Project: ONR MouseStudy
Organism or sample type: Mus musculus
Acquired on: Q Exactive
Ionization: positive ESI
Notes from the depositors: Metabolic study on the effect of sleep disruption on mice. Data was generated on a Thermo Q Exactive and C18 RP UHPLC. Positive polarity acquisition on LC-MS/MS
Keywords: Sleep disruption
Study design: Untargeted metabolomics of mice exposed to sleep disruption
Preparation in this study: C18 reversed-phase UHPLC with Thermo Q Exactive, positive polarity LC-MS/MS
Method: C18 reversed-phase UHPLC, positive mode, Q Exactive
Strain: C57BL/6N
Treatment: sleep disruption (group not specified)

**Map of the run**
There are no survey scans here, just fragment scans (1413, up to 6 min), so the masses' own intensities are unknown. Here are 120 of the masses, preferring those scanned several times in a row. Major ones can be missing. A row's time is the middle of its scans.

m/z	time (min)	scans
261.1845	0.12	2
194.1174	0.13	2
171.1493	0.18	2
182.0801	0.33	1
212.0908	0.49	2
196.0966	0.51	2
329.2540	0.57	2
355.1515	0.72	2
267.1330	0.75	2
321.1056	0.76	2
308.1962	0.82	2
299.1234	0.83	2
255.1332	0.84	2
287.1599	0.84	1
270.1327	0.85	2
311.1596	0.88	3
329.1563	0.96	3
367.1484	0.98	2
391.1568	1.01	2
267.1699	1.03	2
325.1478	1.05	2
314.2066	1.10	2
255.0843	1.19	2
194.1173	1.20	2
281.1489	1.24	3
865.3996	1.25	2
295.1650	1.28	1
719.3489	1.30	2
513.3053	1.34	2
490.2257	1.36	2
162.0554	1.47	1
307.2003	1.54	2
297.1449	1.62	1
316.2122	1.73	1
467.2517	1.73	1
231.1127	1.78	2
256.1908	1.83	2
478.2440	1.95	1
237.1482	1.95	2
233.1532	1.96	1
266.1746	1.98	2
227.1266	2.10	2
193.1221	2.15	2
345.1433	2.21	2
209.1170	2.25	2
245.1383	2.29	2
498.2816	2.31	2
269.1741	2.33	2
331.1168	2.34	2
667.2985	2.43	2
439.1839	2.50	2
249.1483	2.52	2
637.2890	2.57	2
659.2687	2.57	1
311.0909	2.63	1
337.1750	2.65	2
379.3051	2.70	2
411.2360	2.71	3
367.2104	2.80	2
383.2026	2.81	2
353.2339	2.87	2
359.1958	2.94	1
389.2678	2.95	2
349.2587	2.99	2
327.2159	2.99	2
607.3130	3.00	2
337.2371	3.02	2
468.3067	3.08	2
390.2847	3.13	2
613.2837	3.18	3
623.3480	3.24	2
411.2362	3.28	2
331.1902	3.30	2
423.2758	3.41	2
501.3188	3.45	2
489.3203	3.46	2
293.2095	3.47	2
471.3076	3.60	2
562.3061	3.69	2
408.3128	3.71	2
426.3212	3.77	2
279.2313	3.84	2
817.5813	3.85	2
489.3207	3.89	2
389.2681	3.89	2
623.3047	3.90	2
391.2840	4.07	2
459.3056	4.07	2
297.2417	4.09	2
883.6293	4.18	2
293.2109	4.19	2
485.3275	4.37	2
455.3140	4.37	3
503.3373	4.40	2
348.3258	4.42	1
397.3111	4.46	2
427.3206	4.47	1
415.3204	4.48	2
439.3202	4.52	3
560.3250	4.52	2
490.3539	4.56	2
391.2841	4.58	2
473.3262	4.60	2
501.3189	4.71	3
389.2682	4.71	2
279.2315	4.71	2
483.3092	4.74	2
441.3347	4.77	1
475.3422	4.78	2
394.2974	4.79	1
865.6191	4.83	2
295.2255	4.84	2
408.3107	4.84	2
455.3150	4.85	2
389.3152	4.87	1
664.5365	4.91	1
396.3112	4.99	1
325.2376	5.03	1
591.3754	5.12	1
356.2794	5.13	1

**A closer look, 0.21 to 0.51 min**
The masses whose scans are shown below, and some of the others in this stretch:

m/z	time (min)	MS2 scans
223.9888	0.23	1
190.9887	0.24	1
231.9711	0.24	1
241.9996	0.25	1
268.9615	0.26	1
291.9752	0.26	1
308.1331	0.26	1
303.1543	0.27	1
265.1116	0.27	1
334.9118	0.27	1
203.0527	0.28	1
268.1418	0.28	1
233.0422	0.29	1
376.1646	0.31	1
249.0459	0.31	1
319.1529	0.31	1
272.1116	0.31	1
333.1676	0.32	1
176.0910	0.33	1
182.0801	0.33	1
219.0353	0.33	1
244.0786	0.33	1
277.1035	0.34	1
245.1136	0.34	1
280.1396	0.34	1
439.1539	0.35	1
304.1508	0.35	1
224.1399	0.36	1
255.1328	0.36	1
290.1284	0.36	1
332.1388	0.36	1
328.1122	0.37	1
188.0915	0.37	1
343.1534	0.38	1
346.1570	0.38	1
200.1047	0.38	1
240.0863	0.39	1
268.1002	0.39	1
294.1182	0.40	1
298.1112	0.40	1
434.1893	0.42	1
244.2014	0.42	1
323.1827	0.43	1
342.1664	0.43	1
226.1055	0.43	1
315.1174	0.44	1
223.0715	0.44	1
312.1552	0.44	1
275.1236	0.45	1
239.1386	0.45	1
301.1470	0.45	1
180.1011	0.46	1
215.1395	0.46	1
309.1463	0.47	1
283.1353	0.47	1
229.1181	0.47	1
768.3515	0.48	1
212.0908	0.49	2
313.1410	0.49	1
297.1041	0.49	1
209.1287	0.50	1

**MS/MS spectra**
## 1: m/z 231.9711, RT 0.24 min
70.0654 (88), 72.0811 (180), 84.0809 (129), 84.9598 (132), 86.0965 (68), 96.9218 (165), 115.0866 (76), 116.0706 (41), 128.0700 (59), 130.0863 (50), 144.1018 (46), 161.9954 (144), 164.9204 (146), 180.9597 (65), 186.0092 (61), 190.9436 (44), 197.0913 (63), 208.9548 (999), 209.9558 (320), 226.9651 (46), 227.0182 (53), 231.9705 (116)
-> Not annotated.

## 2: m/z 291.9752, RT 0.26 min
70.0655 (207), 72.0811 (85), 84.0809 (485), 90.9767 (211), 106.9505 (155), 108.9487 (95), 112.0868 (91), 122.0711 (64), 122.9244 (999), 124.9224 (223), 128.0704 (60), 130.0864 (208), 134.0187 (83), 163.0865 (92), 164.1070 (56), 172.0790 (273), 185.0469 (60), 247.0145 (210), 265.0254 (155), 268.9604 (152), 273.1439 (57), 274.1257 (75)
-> Low-mass fragments fit 84.0809 C5H10N+, 72.0811 C4H10N+, 70.0655 C4H8N+.

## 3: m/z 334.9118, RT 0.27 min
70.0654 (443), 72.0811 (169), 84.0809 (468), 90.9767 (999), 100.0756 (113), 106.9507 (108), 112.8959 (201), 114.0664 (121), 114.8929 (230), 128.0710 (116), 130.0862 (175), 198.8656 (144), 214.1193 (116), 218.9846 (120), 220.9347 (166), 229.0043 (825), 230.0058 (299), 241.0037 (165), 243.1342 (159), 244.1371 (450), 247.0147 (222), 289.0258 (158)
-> Low-mass fragments fit 130.0862 C6H12NO2+, 128.0710 C6H10NO2+, 84.0809 C5H10N+, 72.0811 C4H10N+, 70.0654 C4H8N+.

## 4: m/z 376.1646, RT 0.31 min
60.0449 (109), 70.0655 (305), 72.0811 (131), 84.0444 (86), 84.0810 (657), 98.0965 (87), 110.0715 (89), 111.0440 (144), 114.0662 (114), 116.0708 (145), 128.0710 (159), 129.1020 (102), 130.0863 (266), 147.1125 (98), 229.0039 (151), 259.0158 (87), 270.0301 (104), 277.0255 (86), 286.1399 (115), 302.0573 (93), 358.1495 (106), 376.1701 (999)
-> Low-mass fragments fit 147.1125 C6H15N2O2+, 130.0863 C6H12NO2+, 128.0710 C6H10NO2+, 116.0708 C5H10NO2+, 114.0662 C4H8N3O+, 98.0965 C6H12N+, 84.0810 C5H10N+, 84.0444 C4H6NO+, 72.0811 C4H10N+, 70.0655 C4H8N+, 60.0449 C2H6NO+. Tentative formulas, best first: C22H22N3O3+ 0.17.

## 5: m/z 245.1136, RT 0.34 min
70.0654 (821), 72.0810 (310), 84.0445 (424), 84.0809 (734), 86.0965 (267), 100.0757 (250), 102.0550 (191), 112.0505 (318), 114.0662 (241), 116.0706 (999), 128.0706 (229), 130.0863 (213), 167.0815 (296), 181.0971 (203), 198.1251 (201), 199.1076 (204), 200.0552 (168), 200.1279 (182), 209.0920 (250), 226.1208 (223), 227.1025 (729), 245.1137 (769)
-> Likely formula C10H16N2O5 ([M+H]+, ion C10H17N2O5+). Confidence 0.97. Class: Carboxylic acids and derivatives.
Structure candidates for C10H16N2O5 [M+H]+, most likely first:
Glu-Pro, NC(CCC(=O)O)C(=O)N1CCCC1C(=O)O (0.33)
gamma-Glutamylproline, NC(CCC(=O)N1CCCC1C(=O)O)C(=O)O (0.03)
none of these (0.64)
Assigned peaks:
70.0654: C4H8N+
72.0810: C4H10N+
84.0445: C4H6NO+
84.0809: C5H10N+
86.0965: C5H12N+
100.0757: C5H10NO+
102.0550: C4H8NO2+
116.0706: C5H10NO2+
128.0706: C6H10NO2+
130.0863: C6H12NO2+
167.0815: C8H11N2O2+
181.0971: C9H13N2O2+
199.1076: C9H15N2O3+
200.0552: C8H10NO5+
209.0920: C10H13N2O3+
227.1025: C10H15N2O4+
245.1137: precursor

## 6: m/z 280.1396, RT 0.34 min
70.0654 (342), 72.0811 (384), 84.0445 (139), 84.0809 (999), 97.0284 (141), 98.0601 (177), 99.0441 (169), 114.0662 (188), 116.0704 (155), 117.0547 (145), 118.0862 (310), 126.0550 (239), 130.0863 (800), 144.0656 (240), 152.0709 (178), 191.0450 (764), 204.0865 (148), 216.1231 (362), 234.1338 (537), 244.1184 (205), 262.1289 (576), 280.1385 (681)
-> Likely formula C11H21NO7 ([M+H]+, ion C11H22NO7+). Confidence 0.96. Class: Carboxylic acids and derivatives.
Structure candidates for C11H21NO7 [M+H]+, most likely first:
N-(1-Deoxy-1-fructosyl)valine, CC(C)C(NCC1(O)OC(CO)C(O)C1O)C(=O)O (0.11)
CC(C)C(NCC(=O)C(O)C(O)C(O)CO)C(=O)O (0.08)
N-(1-deoxy-fructopyranos-1-yl)-valine betaine, CC(C)C(NCC1(O)OCC(O)C(O)C1O)C(=O)O (0.07)
none of these (0.74)
Assigned peaks:
70.0654: C4H8N+
72.0811: C4H10N+
84.0445: C4H6NO+
84.0809: C5H10N+
97.0284: C5H5O2+
98.0601: C5H8NO+
99.0441: C5H7O2+
116.0704: C5H10NO2+
117.0547: C5H9O3+
118.0862: C5H12NO2+
126.0550: C6H8NO2+
130.0863: C6H12NO2+
144.0656: C6H10NO3+
152.0709: C8H10NO2+
204.0865: C8H14NO5+
216.1231: C10H18NO4+
234.1338: C10H20NO5+
244.1184: C11H18NO5+
262.1289: C11H20NO6+
280.1385: precursor

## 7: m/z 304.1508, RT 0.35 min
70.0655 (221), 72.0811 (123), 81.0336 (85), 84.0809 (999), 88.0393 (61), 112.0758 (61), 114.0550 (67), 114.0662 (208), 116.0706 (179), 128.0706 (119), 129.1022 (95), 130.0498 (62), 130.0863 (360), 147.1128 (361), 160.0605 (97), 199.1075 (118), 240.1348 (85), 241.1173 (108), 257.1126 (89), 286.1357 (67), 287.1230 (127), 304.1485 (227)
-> Likely formula C12H21N3O6 ([M+H]+, ion C12H22N3O6+). Confidence 0.98. Class: Carboxylic acids and derivatives.
Assigned peaks:
70.0655: C4H8N+
72.0811: C4H10N+
81.0336: C5H5O+
84.0809: C5H10N+
88.0393: C3H6NO2+
112.0758: C6H10NO+
114.0550: C5H8NO2+
114.0662: C4H8N3O+
116.0706: C5H10NO2+
128.0706: C6H10NO2+
129.1022: C6H13N2O+
130.0498: C5H8NO3+
130.0863: C6H12NO2+
147.1128: C6H15N2O2+
160.0605: C6H10NO4+
199.1075: C9H15N2O3+
240.1348: C11H18N3O3+
241.1173: C11H17N2O4+
257.1126: C11H17N2O5+
287.1230: C12H19N2O6+
304.1485: precursor

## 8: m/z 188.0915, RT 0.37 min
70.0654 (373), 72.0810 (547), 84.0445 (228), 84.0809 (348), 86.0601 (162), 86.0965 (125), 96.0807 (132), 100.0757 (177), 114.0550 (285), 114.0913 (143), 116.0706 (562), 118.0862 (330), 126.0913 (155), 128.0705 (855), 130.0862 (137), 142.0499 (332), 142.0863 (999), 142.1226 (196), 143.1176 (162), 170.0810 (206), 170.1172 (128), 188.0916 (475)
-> Composition C8H14NO4+; not identified further. Confidence 1.00.
Assigned peaks:
70.0654: C4H8N+
72.0810: C4H10N+
84.0445: C4H6NO+
84.0809: C5H10N+
86.0601: C4H8NO+
86.0965: C5H12N+
96.0807: C6H10N+
100.0757: C5H10NO+
114.0550: C5H8NO2+
114.0913: C6H12NO+
116.0706: C5H10NO2+
118.0862: C5H12NO2+
126.0913: C7H12NO+
128.0705: C6H10NO2+
130.0862: C6H12NO2+
142.0499: C6H8NO3+
142.0863: C7H12NO2+
170.0810: C8H12NO3+
188.0916: precursor

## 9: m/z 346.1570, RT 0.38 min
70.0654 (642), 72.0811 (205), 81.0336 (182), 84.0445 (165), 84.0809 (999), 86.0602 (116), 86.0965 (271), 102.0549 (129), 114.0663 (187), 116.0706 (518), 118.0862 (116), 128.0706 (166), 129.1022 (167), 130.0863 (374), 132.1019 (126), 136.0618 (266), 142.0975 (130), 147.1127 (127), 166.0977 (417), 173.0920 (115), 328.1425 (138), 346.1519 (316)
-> Low-mass fragments fit 173.0920 C7H13N2O3+, 147.1127 C6H15N2O2+, 142.0975 C6H12N3O+, 136.0618 C5H6N5+, 130.0863 C6H12NO2+, 128.0706 C6H10NO2+, 118.0862 C5H12NO2+, 116.0706 C5H10NO2+, 102.0549 C4H8NO2+, 86.0965 C5H12N+, 86.0602 C4H8NO+, 84.0809 C5H10N+, 84.0445 C4H6NO+, 81.0336 C5H5O+, 72.0811 C4H10N+, 70.0654 C4H8N+.

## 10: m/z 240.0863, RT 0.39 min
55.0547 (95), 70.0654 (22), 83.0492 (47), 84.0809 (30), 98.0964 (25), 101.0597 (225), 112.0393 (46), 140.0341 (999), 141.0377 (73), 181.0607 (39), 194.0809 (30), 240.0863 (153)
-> Composition C11H14NO5+; not identified further. Confidence 1.00. Class: Pyridines and derivatives.
Assigned peaks:
55.0547: C4H7+
83.0492: C5H7O+
101.0597: C5H9O2+
112.0393: C5H6NO2+
140.0341: C6H6NO3+
240.0863: precursor

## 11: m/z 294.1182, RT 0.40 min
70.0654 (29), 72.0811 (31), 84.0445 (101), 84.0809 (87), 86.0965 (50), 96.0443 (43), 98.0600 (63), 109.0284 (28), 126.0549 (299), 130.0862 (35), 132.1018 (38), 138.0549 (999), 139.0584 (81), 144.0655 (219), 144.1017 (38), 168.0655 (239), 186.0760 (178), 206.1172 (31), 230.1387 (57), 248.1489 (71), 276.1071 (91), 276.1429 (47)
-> Putatively N-Acetylmuramic Acid (C11H19NO8, [M+H]+): OC(=O)C(C)OC1C(O)C(CO)OC(O)C1NC(C)=O. Compound class: Organic oxygen compounds / Organooxygen compounds.
Assigned peaks:
84.0445: C4H6NO+
96.0443: C5H6NO+
98.0600: C5H8NO+
109.0284: C6H5O2+
126.0549: C6H8NO2+
138.0549: C7H8NO2+
144.0655: C6H10NO3+
168.0655: C8H10NO3+
186.0760: C8H12NO4+
276.1071: C11H18NO7+

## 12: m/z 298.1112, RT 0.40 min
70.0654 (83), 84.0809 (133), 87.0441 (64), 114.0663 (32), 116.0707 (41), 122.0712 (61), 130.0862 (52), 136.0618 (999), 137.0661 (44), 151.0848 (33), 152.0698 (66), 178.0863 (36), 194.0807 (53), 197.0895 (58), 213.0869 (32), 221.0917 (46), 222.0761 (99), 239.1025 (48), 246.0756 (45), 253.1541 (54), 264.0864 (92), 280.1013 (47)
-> Best ion formula, uncertain: C13H17N2O6+. What was isolated is the M+1 isotope of that ion.

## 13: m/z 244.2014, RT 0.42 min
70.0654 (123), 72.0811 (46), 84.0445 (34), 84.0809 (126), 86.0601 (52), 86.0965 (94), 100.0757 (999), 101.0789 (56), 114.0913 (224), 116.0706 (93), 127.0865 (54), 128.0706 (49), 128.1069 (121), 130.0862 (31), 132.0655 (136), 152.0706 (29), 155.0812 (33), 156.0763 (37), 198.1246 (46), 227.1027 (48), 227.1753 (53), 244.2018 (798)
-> Likely formula C12H25N3O2 ([M+H]+, ion C12H26N3O2+). Confidence 0.94.
Structure candidates for C12H25N3O2 [M+H]+, most likely first:
CCC(=O)NCCCCNCCCNC(C)=O (in silico) (0.06)
CC(=O)NCCCCCNCCCNC(C)=O (in silico) (0.06)
none of these (0.88)
Assigned peaks:
70.0654: C4H8N+
72.0811: C4H10N+
84.0809: C5H10N+
86.0601: C4H8NO+
86.0965: C5H12N+
100.0757: C5H10NO+
114.0913: C6H12NO+
116.0706: C5H10NO2+
127.0865: C6H11N2O+
128.0706: C6H10NO2+
128.1069: C7H14NO+
227.1753: C12H23N2O2+
244.2018: precursor

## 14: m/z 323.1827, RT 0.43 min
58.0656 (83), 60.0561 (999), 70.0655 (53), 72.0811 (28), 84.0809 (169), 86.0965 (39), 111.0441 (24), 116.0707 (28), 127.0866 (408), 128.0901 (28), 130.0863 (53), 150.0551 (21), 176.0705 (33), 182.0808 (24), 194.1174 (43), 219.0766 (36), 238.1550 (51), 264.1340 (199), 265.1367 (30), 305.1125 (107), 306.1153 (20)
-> Best ion formula, uncertain: C14H23N6O3+. Confidence 0.58.
Assigned peaks:
58.0656: C3H8N+
70.0655: C4H8N+
84.0809: C5H10N+
127.0866: C6H11N2O+
130.0863: C6H12NO2+
194.1174: C11H16NO2+
238.1550: C12H20N3O2+
264.1340: C13H18N3O3+

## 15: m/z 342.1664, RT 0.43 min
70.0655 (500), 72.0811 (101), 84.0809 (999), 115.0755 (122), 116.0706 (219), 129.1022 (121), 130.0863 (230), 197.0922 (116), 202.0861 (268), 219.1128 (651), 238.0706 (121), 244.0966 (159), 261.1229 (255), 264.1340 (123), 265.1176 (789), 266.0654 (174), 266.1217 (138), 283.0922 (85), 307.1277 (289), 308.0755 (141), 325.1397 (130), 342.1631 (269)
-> Reads as metal adduct ion. Confidence 0.58.

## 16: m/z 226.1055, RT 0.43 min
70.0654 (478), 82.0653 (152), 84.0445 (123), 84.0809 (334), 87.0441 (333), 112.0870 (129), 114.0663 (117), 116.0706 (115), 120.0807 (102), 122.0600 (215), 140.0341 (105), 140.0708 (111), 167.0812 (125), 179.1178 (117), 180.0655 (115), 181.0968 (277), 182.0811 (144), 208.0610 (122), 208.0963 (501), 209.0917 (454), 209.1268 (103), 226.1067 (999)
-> Losses from the precursor: H2O to 208.0963. Low-mass fragments fit 140.0341 C6H6NO3+, 122.0600 C7H8NO+, 120.0807 C8H10N+, 116.0706 C5H10NO2+, 87.0441 C4H7O2+, 84.0809 C5H10N+, 84.0445 C4H6NO+, 82.0653 C5H8N+, 70.0654 C4H8N+.

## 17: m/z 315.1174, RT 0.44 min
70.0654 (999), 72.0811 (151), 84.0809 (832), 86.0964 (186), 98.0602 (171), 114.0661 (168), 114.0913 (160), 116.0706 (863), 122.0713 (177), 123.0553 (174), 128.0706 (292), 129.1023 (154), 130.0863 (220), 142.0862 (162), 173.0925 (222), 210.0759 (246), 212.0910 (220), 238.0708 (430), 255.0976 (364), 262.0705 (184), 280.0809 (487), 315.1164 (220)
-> Best ion formula, uncertain: C11H20N2NaO7+. This ion alone may not settle the call. Confidence 0.84.
Assigned peaks:
70.0654: C4H8N+
72.0811: C4H10N+
84.0809: C5H10N+
86.0964: C5H12N+
98.0602: C5H8NO+
114.0913: C6H12NO+
116.0706: C5H10NO2+
123.0553: C6H7N2O+
128.0706: C6H10NO2+
129.1023: C6H13N2O+
130.0863: C6H12NO2+
142.0862: C7H12NO2+
173.0925: C7H13N2O3+
210.0759: C10H12NO4+
212.0910: C10H14NO4+
238.0708: C11H12NO5+
255.0976: C11H15N2O5+
315.1164: precursor

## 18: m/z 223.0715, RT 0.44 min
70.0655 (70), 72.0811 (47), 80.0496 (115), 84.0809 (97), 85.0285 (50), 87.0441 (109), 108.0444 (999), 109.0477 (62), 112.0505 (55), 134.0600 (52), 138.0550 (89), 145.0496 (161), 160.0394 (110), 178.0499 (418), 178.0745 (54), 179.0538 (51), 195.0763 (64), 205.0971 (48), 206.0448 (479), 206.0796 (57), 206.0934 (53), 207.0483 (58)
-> Likely formula C10H10N2O4 ([M+H]+, ion C10H11N2O4+). Confidence 0.70.
Assigned peaks:
70.0655: C4H8N+
80.0496: C5H6N+
85.0285: C4H5O2+
87.0441: C4H7O2+
108.0444: C6H6NO+
134.0600: C8H8NO+
138.0550: C7H8NO2+
145.0496: C6H9O4+
160.0394: C9H6NO2+
178.0499: C9H8NO3+
195.0763: C9H11N2O3+
206.0448: C10H8NO4+

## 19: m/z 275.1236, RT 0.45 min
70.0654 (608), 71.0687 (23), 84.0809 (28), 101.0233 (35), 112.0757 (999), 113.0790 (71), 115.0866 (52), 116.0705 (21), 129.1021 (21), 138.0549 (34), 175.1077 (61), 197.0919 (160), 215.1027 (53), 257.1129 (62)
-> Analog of 2,5-Bis(acetylamino)pentanoic acid (CC(=O)NCCCC(NC(C)=O)C(=O)O); mass difference +58.0055, +C2H2O2. That gives C11H18N2O6 ([M+H]+). The link is tentative.
Assigned peaks:
70.0654: C4H8N+
112.0757: C6H10NO+
115.0866: C5H11N2O+
116.0705: C5H10NO2+
129.1021: C6H13N2O+
175.1077: C7H15N2O3+
197.0919: C9H13N2O3+
215.1027: C9H15N2O4+
257.1129: C11H17N2O5+

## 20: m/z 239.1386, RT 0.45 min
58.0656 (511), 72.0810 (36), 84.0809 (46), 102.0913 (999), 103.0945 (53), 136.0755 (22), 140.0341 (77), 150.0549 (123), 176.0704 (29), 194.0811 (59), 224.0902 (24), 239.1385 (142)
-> Likely formula C12H18N2O3 ([M+H]+, ion C12H19N2O3+). This scan alone may not settle the call. Confidence 0.83.
Structure candidates for C12H18N2O3 [M+H]+, most likely first:
1-(1,3-benzodioxol-5-ylamino)-3-(dimethylamino)propan-2-ol, CN(C)CC(O)CNc1ccc2c(c1)OCO2 (0.15)
none of these (0.85)
Assigned peaks:
58.0656: C3H8N+
84.0809: C5H10N+
102.0913: C5H12NO+
140.0341: C6H6NO3+
150.0549: C8H8NO2+
194.0811: C10H12NO3+
239.1385: precursor

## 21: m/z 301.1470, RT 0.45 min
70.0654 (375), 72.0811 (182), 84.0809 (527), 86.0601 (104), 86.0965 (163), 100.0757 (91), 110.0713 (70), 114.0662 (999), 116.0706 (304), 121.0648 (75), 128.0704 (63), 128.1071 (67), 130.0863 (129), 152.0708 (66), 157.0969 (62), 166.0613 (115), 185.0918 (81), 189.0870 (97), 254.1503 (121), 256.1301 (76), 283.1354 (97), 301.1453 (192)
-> Low-mass fragments fit 130.0863 C6H12NO2+, 121.0648 C8H9O+, 116.0706 C5H10NO2+, 114.0662 C4H8N3O+, 110.0713 C5H8N3+, 100.0757 C5H10NO+, 86.0965 C5H12N+, 86.0601 C4H8NO+, 84.0809 C5H10N+, 72.0811 C4H10N+, 70.0654 C4H8N+.

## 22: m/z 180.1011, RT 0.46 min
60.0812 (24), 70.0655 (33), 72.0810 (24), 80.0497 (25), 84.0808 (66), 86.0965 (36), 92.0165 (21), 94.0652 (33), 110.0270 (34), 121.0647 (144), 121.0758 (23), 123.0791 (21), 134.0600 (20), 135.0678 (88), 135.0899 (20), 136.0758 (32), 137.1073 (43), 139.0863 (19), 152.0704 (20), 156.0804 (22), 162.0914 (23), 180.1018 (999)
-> Likely formula C10H13NO2 ([M+H]+, ion C10H14NO2+). Confidence 0.74.
Assigned peaks:
60.0812: C3H10N+
70.0655: C4H8N+
72.0810: C4H10N+
80.0497: C5H6N+
84.0808: C5H10N+
94.0652: C6H8N+
121.0647: C8H9O+
134.0600: C8H8NO+
135.0678: C8H9NO+•
136.0758: C8H10NO+
152.0704: C8H10NO2+
162.0914: C10H12NO+
180.1018: precursor

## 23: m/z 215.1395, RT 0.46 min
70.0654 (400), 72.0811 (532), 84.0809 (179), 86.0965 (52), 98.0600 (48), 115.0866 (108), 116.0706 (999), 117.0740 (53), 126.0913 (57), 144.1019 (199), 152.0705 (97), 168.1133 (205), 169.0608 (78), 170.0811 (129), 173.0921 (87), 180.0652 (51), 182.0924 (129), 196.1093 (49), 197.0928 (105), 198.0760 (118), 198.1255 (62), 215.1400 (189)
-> Likely formula C10H18N2O3 ([M+H]+, ion C10H19N2O3+). Confidence 0.86. Class: Carboxylic acids and derivatives.
Structure candidates for C10H18N2O3 [M+H]+, most likely first:
Valylproline, CC(C)C(N)C(=O)N1CCCC1C(=O)O (0.14)
none of these (0.86)
Assigned peaks:
70.0654: C4H8N+
72.0811: C4H10N+
84.0809: C5H10N+
86.0965: C5H12N+
98.0600: C5H8NO+
115.0866: C5H11N2O+
116.0706: C5H10NO2+
126.0913: C7H12NO+
144.1019: C7H14NO2+
152.0705: C8H10NO2+
170.0811: C8H12NO3+
173.0921: C7H13N2O3+
215.1400: precursor

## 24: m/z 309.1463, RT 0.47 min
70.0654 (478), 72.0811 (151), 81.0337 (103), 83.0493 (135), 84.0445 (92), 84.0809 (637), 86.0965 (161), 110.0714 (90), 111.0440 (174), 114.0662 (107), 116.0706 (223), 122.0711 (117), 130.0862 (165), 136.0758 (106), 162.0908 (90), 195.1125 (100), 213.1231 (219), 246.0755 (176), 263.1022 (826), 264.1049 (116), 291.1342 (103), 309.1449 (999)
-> Low-mass fragments fit 136.0758 C8H10NO+, 122.0711 C6H8N3+, 116.0706 C5H10NO2+, 114.0662 C4H8N3O+, 111.0440 C6H7O2+, 86.0965 C5H12N+, 84.0809 C5H10N+, 84.0445 C4H6NO+, 83.0493 C5H7O+, 81.0337 C5H5O+, 72.0811 C4H10N+, 70.0654 C4H8N+.

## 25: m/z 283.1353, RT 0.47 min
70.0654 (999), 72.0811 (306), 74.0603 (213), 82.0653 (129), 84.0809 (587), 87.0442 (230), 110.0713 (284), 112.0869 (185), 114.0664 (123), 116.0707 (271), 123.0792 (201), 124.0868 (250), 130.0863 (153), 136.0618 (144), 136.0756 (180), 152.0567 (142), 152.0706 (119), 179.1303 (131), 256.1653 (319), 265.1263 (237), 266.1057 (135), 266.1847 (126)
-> Low-mass fragments fit 136.0618 C5H6N5+, 124.0868 C6H10N3+, 112.0869 C5H10N3+, 110.0713 C5H8N3+, 87.0442 C4H7O2+, 82.0653 C5H8N+, 74.0603 C3H8NO+, 72.0811 C4H10N+, 70.0654 C4H8N+.

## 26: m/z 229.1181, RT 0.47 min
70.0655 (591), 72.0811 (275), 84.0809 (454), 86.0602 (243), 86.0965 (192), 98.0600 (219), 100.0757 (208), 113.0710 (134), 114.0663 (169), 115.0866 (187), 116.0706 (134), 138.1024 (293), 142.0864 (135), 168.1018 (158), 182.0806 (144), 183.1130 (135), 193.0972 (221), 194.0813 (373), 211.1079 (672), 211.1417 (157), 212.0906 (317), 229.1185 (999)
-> Composition C10H17N2O4+; not identified further. Confidence 0.99.
Assigned peaks:
70.0655: C4H8N+
72.0811: C4H10N+
84.0809: C5H10N+
86.0602: C4H8NO+
86.0965: C5H12N+
98.0600: C5H8NO+
100.0757: C5H10NO+
113.0710: C5H9N2O+
115.0866: C5H11N2O+
116.0706: C5H10NO2+
142.0864: C7H12NO2+
168.1018: C9H14NO2+
182.0806: C9H12NO3+
183.1130: C9H15N2O2+
193.0972: C10H13N2O2+
194.0813: C10H12NO3+
211.1079: C10H15N2O3+
229.1185: precursor

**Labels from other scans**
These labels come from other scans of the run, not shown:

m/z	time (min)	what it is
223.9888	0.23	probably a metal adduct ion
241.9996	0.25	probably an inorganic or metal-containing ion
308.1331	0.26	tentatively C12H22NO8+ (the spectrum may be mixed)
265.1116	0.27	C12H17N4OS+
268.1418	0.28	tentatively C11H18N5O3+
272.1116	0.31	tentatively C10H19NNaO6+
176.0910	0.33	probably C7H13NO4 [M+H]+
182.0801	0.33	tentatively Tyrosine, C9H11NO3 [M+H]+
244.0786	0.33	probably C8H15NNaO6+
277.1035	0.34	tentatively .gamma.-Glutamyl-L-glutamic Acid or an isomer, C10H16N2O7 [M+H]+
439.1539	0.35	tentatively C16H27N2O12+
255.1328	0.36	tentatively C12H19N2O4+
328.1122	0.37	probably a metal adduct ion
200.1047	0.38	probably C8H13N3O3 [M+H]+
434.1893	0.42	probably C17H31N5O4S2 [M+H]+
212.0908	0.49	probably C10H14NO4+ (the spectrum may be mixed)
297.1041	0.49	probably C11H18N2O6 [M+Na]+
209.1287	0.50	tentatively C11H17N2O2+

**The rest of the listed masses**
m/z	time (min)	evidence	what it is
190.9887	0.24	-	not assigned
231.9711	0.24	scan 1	not assigned
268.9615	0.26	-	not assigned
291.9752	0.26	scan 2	not assigned
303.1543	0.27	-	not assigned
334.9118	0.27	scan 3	not assigned
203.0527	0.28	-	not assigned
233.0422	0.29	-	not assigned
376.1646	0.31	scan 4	not assigned
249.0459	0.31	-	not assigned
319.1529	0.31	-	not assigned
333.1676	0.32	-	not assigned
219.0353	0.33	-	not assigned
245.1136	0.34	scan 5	probably C10H16N2O5 [M+H]+
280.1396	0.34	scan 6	probably C11H21NO7 [M+H]+
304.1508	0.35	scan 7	probably C12H21N3O6 [M+H]+
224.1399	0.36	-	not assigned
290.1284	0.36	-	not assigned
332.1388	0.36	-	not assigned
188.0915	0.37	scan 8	C8H14NO4+
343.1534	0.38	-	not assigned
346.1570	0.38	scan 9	not assigned
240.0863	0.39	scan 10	C11H14NO5+
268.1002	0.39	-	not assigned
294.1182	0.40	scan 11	putatively N-Acetylmuramic Acid, C11H19NO8 [M+H]+
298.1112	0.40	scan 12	perhaps an isotope peak of C13H17N2O6+
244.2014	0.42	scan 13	probably C12H25N3O2 [M+H]+
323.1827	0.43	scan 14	tentatively C14H23N6O3+
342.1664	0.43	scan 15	probably a metal adduct ion
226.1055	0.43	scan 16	not assigned
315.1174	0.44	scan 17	tentatively C11H20N2NaO7+
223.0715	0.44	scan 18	probably C10H10N2O4 [M+H]+
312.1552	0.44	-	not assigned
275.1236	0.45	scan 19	probably C11H18N2O6 [M+H]+
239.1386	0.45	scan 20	probably C12H18N2O3 [M+H]+
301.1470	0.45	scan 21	not assigned
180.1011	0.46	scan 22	probably C10H13NO2 [M+H]+
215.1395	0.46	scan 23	probably C10H18N2O3 [M+H]+
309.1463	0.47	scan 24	not assigned
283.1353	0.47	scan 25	not assigned
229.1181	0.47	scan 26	C10H17N2O4+
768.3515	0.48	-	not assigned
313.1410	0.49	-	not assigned